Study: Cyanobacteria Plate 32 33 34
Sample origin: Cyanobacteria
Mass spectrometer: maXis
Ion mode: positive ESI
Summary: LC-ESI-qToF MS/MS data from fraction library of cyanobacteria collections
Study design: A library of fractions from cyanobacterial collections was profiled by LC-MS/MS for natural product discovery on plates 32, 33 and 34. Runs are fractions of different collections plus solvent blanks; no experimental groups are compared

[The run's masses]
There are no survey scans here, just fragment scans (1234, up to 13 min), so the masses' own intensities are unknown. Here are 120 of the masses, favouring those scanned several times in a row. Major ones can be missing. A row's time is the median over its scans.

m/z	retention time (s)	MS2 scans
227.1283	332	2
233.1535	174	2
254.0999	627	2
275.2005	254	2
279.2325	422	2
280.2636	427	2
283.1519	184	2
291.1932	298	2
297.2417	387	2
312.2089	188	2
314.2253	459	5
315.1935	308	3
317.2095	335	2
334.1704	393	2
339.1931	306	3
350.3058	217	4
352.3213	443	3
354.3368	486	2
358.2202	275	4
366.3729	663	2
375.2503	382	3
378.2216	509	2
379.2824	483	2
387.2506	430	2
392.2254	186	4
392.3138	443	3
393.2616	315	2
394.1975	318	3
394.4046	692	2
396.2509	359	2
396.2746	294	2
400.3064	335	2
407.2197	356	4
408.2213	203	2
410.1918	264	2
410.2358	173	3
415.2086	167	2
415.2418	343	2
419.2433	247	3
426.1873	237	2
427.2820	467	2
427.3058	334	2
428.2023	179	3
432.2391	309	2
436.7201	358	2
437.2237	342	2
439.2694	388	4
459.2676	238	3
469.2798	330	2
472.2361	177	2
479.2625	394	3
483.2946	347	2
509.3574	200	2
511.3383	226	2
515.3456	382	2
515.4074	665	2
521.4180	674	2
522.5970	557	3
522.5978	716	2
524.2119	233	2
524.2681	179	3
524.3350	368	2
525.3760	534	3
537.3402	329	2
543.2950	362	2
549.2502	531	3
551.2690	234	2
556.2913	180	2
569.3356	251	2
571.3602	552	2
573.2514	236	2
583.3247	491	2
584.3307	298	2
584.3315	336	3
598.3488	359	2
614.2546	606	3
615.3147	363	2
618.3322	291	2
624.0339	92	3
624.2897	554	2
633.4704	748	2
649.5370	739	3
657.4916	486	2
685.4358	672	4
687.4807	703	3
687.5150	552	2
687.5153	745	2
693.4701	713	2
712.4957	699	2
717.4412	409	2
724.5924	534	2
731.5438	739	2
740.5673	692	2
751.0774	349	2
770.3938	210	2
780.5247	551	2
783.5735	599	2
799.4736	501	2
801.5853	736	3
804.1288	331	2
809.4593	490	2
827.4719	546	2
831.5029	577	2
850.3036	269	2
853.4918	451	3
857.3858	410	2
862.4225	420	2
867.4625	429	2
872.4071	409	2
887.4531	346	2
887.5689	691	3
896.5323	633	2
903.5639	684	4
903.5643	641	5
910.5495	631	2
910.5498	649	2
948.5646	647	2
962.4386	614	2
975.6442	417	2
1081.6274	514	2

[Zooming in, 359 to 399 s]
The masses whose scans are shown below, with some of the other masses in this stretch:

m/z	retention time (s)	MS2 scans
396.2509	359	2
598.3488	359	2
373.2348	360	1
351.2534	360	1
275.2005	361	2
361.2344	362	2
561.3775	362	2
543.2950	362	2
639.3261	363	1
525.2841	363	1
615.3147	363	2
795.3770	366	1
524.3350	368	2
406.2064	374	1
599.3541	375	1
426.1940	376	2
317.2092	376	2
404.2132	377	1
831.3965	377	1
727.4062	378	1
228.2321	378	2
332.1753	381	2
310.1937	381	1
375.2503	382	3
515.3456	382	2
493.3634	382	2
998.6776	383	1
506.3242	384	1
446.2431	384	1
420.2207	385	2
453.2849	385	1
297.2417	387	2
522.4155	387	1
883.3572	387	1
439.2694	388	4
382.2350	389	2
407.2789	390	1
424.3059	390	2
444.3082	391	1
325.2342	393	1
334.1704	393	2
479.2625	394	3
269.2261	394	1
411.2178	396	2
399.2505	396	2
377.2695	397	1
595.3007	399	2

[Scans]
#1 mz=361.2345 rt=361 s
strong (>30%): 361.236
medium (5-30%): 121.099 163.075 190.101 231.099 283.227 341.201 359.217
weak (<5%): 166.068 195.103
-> Tentative composition C20H34NaO4+. A better scan would help confirm this.
Peaks:
163.075 C10H11O2+
195.103 C11H15O3+
231.099 C12H16NaO3+
283.227 C17H31O3+ loss of C3H3NaO
361.236 precursor

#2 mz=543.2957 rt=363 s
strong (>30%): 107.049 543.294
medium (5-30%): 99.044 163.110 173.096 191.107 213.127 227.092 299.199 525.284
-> Tentative composition C31H43O8+.
Peaks:
99.044 C5H7O2+
107.049 C7H7O+
173.096 C12H13O+
191.107 C12H15O2+
213.127 C15H17O+
227.092 C11H15O5+
299.199 C20H27O2+
525.284 C31H41O7+ loss of H2O
543.294 precursor

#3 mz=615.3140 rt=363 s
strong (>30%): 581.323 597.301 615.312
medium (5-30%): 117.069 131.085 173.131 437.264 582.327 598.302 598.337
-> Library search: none. No formula scored well. Neutral losses: H2O to 597.301, H2S to 581.323. Fragments with one fitting formula: 131.085 C10H11+, 117.069 C9H9+.

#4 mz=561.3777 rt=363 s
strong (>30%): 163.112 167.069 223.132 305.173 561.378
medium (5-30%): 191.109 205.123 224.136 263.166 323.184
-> Tentative composition C33H53O7+.
Peaks:
163.112 C11H15O+
167.069 C9H11O3+
205.123 C13H17O2+
223.132 C13H19O3+
263.166 C16H23O3+
305.173 C18H25O4+
323.184 C18H27O5+
561.378 precursor

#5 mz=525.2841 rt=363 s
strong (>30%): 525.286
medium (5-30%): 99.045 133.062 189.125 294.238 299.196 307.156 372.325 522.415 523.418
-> Tentative composition C31H41O7+. Another ion of the same compound would help confirm this.

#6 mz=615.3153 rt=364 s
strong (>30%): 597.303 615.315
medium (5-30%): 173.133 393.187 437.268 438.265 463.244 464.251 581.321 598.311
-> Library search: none. No formula scored well. Neutral losses: H2O to 597.303. Fragments with one fitting formula: 173.133 C13H17+.

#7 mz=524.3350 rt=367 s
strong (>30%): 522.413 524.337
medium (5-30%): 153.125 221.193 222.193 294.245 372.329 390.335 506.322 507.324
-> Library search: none. No formula scored well. Neutral losses: H2O to 506.322.

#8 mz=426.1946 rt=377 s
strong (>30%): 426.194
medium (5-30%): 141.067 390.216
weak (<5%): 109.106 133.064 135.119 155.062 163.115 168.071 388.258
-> Tentative composition C24H29ClN3O2+.
Peaks:
133.064 C9H9O+
141.067 C6H9N2O2+
155.062 C9H12Cl+
168.071 C10H13Cl+•
390.216 C24H28N3O2+ loss of HCl
426.194 precursor

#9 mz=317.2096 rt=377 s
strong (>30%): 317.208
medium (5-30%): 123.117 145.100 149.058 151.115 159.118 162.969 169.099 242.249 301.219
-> Tentative composition C18H30NaO3+. Another ion of the same compound would help confirm this.

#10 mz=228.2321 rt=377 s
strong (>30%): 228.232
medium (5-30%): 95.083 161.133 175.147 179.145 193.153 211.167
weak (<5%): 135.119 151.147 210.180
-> Tentative composition C14H30NO+. A better scan would help confirm this.

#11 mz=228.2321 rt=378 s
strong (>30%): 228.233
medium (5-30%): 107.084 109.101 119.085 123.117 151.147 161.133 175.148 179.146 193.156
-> Tentative composition C14H30NO+.

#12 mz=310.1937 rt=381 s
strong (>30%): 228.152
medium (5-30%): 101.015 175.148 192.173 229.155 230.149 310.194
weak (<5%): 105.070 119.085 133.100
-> Likely Janthielamide, CC(C)=CC(=O)NCCC(C)C=CCC(C)C=CC=CCl or a close isomer (C18H28ClNO, [M+H]+).
Peaks:
101.015 C5H6Cl+
119.085 C9H11+
175.148 C13H19+
192.173 C13H22N+
228.152 C13H23ClN+ loss of C5H6O
310.194 precursor

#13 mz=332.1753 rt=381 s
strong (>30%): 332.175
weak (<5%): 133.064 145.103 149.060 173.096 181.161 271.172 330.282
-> Appears at about the same time as scan 12, and the two masses fit one molecule, C18H28ClNO, as [M+H]+ there and [M+Na]+ here. So this ion is probably C18H28ClNNaO+.

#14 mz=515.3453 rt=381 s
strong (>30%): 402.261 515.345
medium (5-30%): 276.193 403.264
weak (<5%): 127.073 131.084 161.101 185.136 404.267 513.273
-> Ion formula C28H48N2NaO5+; adduct and structure open. Another ion of the same compound would help confirm this.
Peaks:
127.073 C5H12NaO2+
276.193 C15H27NNaO2+
515.345 precursor

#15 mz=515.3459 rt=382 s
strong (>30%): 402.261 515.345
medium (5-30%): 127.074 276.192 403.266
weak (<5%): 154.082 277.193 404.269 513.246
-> Ion formula C28H48N2NaO5+; adduct and structure open. Likely class: Carboxylic acids and derivatives. Another ion of the same compound would help confirm this.
Peaks:
276.192 C15H27NNaO2+
515.345 precursor

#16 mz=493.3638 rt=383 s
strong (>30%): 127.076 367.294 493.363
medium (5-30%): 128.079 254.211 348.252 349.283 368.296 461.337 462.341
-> Likely formula C28H48N2O5 ([M+H]+, ion C28H49N2O5+).
Peaks:
127.076 C7H11O2+
254.211 C15H28NO2+
348.252 C21H34NO3+
349.283 C21H37N2O2+
367.294 C21H39N2O3+
461.337 C27H45N2O4+ loss of CH4O
493.363 precursor

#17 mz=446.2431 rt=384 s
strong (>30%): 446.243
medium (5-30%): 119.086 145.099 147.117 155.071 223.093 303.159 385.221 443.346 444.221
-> Likely formula C24H38ClNO3 ([M+Na]+, ion C24H38ClNNaO3+). Likely class: Prenol lipids. Another ion of the same compound would help confirm this.
Peaks:
119.086 C9H11+
147.117 C11H15+
155.071 C9H10NNa+•
446.243 precursor

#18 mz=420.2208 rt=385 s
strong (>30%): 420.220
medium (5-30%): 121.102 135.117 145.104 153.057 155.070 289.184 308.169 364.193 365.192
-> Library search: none. No formula scored well. Fragments with one fitting formula: 135.117 C10H15+, 121.102 C9H13+.

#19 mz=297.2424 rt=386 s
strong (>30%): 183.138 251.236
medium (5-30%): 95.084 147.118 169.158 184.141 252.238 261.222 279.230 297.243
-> Likely formula C18H32O3 ([M+H]+, ion C18H33O3+).
Peaks:
169.158 C11H21O+
183.138 C11H19O2+
251.236 C17H31O+ loss of CH2O2
261.222 C18H29O+ loss of 2 H2O
297.243 precursor

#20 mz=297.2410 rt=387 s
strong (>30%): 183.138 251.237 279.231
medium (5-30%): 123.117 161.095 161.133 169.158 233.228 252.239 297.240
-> Ion formula C18H33O3+; adduct and structure open.
Peaks:
123.117 C9H15+
161.095 C11H13O+
161.133 C12H17+
169.158 C11H21O+
183.138 C11H19O2+
251.237 C17H31O+ loss of CH2O2
279.231 C18H31O2+ loss of H2O
297.240 precursor

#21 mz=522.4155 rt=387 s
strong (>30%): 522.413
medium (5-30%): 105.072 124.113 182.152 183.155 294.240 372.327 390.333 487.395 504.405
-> Tentative composition C31H56NO5+.

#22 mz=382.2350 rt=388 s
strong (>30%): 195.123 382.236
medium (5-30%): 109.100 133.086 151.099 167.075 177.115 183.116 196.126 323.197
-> Tentative composition C22H33NNaO3+. A better scan would help confirm this.
Peaks:
183.116 C14H15+
323.197 C20H28NaO2+ loss of C2H5NO
382.236 precursor

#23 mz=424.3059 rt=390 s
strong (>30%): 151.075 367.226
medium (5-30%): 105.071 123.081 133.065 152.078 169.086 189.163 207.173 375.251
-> Tentative composition C24H42NO5+.
Peaks:
105.071 C8H9+
123.081 C8H11O+
133.065 C9H9O+
151.075 C9H11O2+
169.086 C9H13O3+
189.163 C14H21+
207.173 C14H23O+
375.251 C23H35O4+

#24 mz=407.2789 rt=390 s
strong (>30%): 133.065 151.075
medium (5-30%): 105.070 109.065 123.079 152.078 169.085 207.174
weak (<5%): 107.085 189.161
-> Tentative composition C24H39O5+.
Chance of each structure for C24H38O5 [M+H]+:
Antrocamol LT3, COC1=C(OC)C(O)C(CC=C(C)CCC=C(C)CC=CC(C)(C)O)C(C)C1=O, p=12%
Antroquinonol V, COC1=C(OC)C(O)C(CC=C(C)CCC=C(C)CCC=C(C)CO)C(C)C1=O, p=6%
not listed, p=82%
Peaks:
105.070 C8H9+
107.085 C8H11+
109.065 C7H9O+
133.065 C9H9O+
151.075 C9H11O2+
169.085 C9H13O3+
207.174 C14H23O+

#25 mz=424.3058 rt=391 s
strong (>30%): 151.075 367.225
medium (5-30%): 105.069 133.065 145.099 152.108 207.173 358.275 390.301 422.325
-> Tentative composition C24H42NO5+.
Peaks:
105.069 C8H9+
133.065 C9H9O+
151.075 C9H11O2+
207.173 C14H23O+
358.275 C23H36NO2+

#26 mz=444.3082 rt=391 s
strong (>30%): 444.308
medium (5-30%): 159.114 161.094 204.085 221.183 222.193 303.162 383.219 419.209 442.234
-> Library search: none. No formula scored well.

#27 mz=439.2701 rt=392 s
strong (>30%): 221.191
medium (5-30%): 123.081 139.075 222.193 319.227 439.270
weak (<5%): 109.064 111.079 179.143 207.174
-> Tentative composition C24H39O7+.
Peaks:
123.081 C8H11O+
139.075 C8H11O2+
221.191 C15H25O+
319.227 C20H31O3+
439.270 precursor

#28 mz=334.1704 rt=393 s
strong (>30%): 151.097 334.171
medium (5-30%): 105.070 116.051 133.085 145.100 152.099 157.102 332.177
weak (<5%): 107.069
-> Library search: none. No formula scored well. Fragments with one fitting formula: 157.102 C12H13+, 105.070 C8H9+.

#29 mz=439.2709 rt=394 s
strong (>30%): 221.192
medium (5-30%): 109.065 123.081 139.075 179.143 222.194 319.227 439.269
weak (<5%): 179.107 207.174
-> Tentative composition C24H39O7+.

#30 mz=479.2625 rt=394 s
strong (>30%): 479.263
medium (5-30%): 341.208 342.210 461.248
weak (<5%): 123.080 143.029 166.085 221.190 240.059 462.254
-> Likely formula C24H40O8 ([M+Na]+, ion C24H40NaO8+).
Peaks:
123.080 C8H11O+
221.190 C15H25O+
341.208 C20H30NaO3+
461.248 C24H38NaO7+ loss of H2O
479.263 precursor

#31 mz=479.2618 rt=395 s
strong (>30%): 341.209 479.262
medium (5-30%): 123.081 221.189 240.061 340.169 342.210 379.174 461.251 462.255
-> Likely formula C24H40O8 ([M+Na]+, ion C24H40NaO8+). A better scan would help confirm this.
Peaks:
123.081 C8H11O+
221.189 C15H25O+
379.174 C18H28NaO7+
461.251 C24H38NaO7+ loss of H2O
479.262 precursor

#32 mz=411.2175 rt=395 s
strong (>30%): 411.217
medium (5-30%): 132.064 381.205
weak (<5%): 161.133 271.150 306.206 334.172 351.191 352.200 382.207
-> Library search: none. No formula scored well. Neutral losses: CH2O to 381.205. Fragments with one fitting formula: 161.133 C12H17+.

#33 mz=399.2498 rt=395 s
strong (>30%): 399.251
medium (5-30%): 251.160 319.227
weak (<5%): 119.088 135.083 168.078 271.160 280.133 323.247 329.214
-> Tentatively the lipid MG 20:5 (C23H36O4, [M+Na]+). Another ion of the same compound would help confirm this.
Peaks:
168.078 C9H12O3+•
251.160 C13H24NaO3+
319.227 C20H31O3+ loss of C3H5NaO
399.251 precursor

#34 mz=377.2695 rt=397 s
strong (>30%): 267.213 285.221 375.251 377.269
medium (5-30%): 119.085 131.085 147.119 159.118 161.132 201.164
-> Appears at about the same time as scan 33, and together they fit one molecule, C23H36O4, as [M+Na]+ there and [M+H]+ here. So this ion is probably C23H37O4+.
Peaks:
119.085 C9H11+
131.085 C10H11+
161.132 C12H17+
201.164 C15H21+
285.221 C20H29O+ loss of C3H8O3
377.269 precursor

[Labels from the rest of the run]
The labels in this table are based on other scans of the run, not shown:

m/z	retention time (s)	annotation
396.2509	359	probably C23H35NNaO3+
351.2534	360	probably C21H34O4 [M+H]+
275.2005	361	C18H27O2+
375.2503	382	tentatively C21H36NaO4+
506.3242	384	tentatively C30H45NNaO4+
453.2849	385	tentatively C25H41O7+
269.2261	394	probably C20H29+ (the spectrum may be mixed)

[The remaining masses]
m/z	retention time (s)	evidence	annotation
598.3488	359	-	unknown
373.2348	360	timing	probably [M+Na]+ of the molecule that gives 351.2534 (C21H34O4)
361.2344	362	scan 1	tentatively C20H34NaO4+
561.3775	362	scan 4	tentatively C33H53O7+
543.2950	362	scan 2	tentatively C31H43O8+
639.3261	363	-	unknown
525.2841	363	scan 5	tentatively C31H41O7+
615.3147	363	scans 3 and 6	unknown
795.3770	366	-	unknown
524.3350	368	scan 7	unknown
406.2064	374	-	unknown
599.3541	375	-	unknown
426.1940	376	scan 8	tentatively C24H29ClN3O2+
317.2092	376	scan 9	tentatively C18H30NaO3+
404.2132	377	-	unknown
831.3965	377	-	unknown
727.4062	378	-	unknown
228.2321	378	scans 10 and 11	tentatively C14H30NO+
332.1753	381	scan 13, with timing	probably [M+Na]+ of the molecule that gives 310.1937 (likely Janthielamide or an isomer)
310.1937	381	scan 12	likely Janthielamide or an isomer, C18H28ClNO [M+H]+
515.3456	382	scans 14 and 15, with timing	probably [M+Na]+ of the molecule that gives 493.3634 (C28H48N2O5)
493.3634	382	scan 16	probably C28H48N2O5 [M+H]+
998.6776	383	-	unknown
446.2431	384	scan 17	probably C24H38ClNO3 [M+Na]+
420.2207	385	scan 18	unknown
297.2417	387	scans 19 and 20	probably C18H32O3 [M+H]+
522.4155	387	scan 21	tentatively C31H56NO5+
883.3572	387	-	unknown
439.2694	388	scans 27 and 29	tentatively C24H39O7+
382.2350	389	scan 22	tentatively C22H33NNaO3+
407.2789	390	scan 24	tentatively C24H39O5+
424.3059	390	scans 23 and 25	tentatively C24H42NO5+
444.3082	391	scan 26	unknown
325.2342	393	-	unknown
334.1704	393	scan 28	unknown
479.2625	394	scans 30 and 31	probably C24H40O8 [M+Na]+
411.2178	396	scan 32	unknown
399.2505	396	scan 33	tentatively MG 20:5, C23H36O4 [M+Na]+
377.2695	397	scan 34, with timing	probably [M+H]+ of the molecule that gives 399.2505 (tentatively MG 20:5)
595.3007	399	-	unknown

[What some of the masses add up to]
- At 360 s, 2 masses probably come from one molecule, C21H34O4: 351.2534 [M+H]+ and 373.2348 [M+Na]+.
- At 381 s, 2 masses probably come from one molecule, likely Janthielamide or an isomer (C18H28ClNO): 310.1937 [M+H]+ and 332.1753 [M+Na]+.
- At 382 s, 2 masses probably come from one molecule, C28H48N2O5: 493.3634 [M+H]+ and 515.3456 [M+Na]+.
- At 396 s, 2 masses probably come from one molecule, tentatively MG 20:5 (C23H36O4): 399.2505 [M+Na]+ and 377.2695 [M+H]+.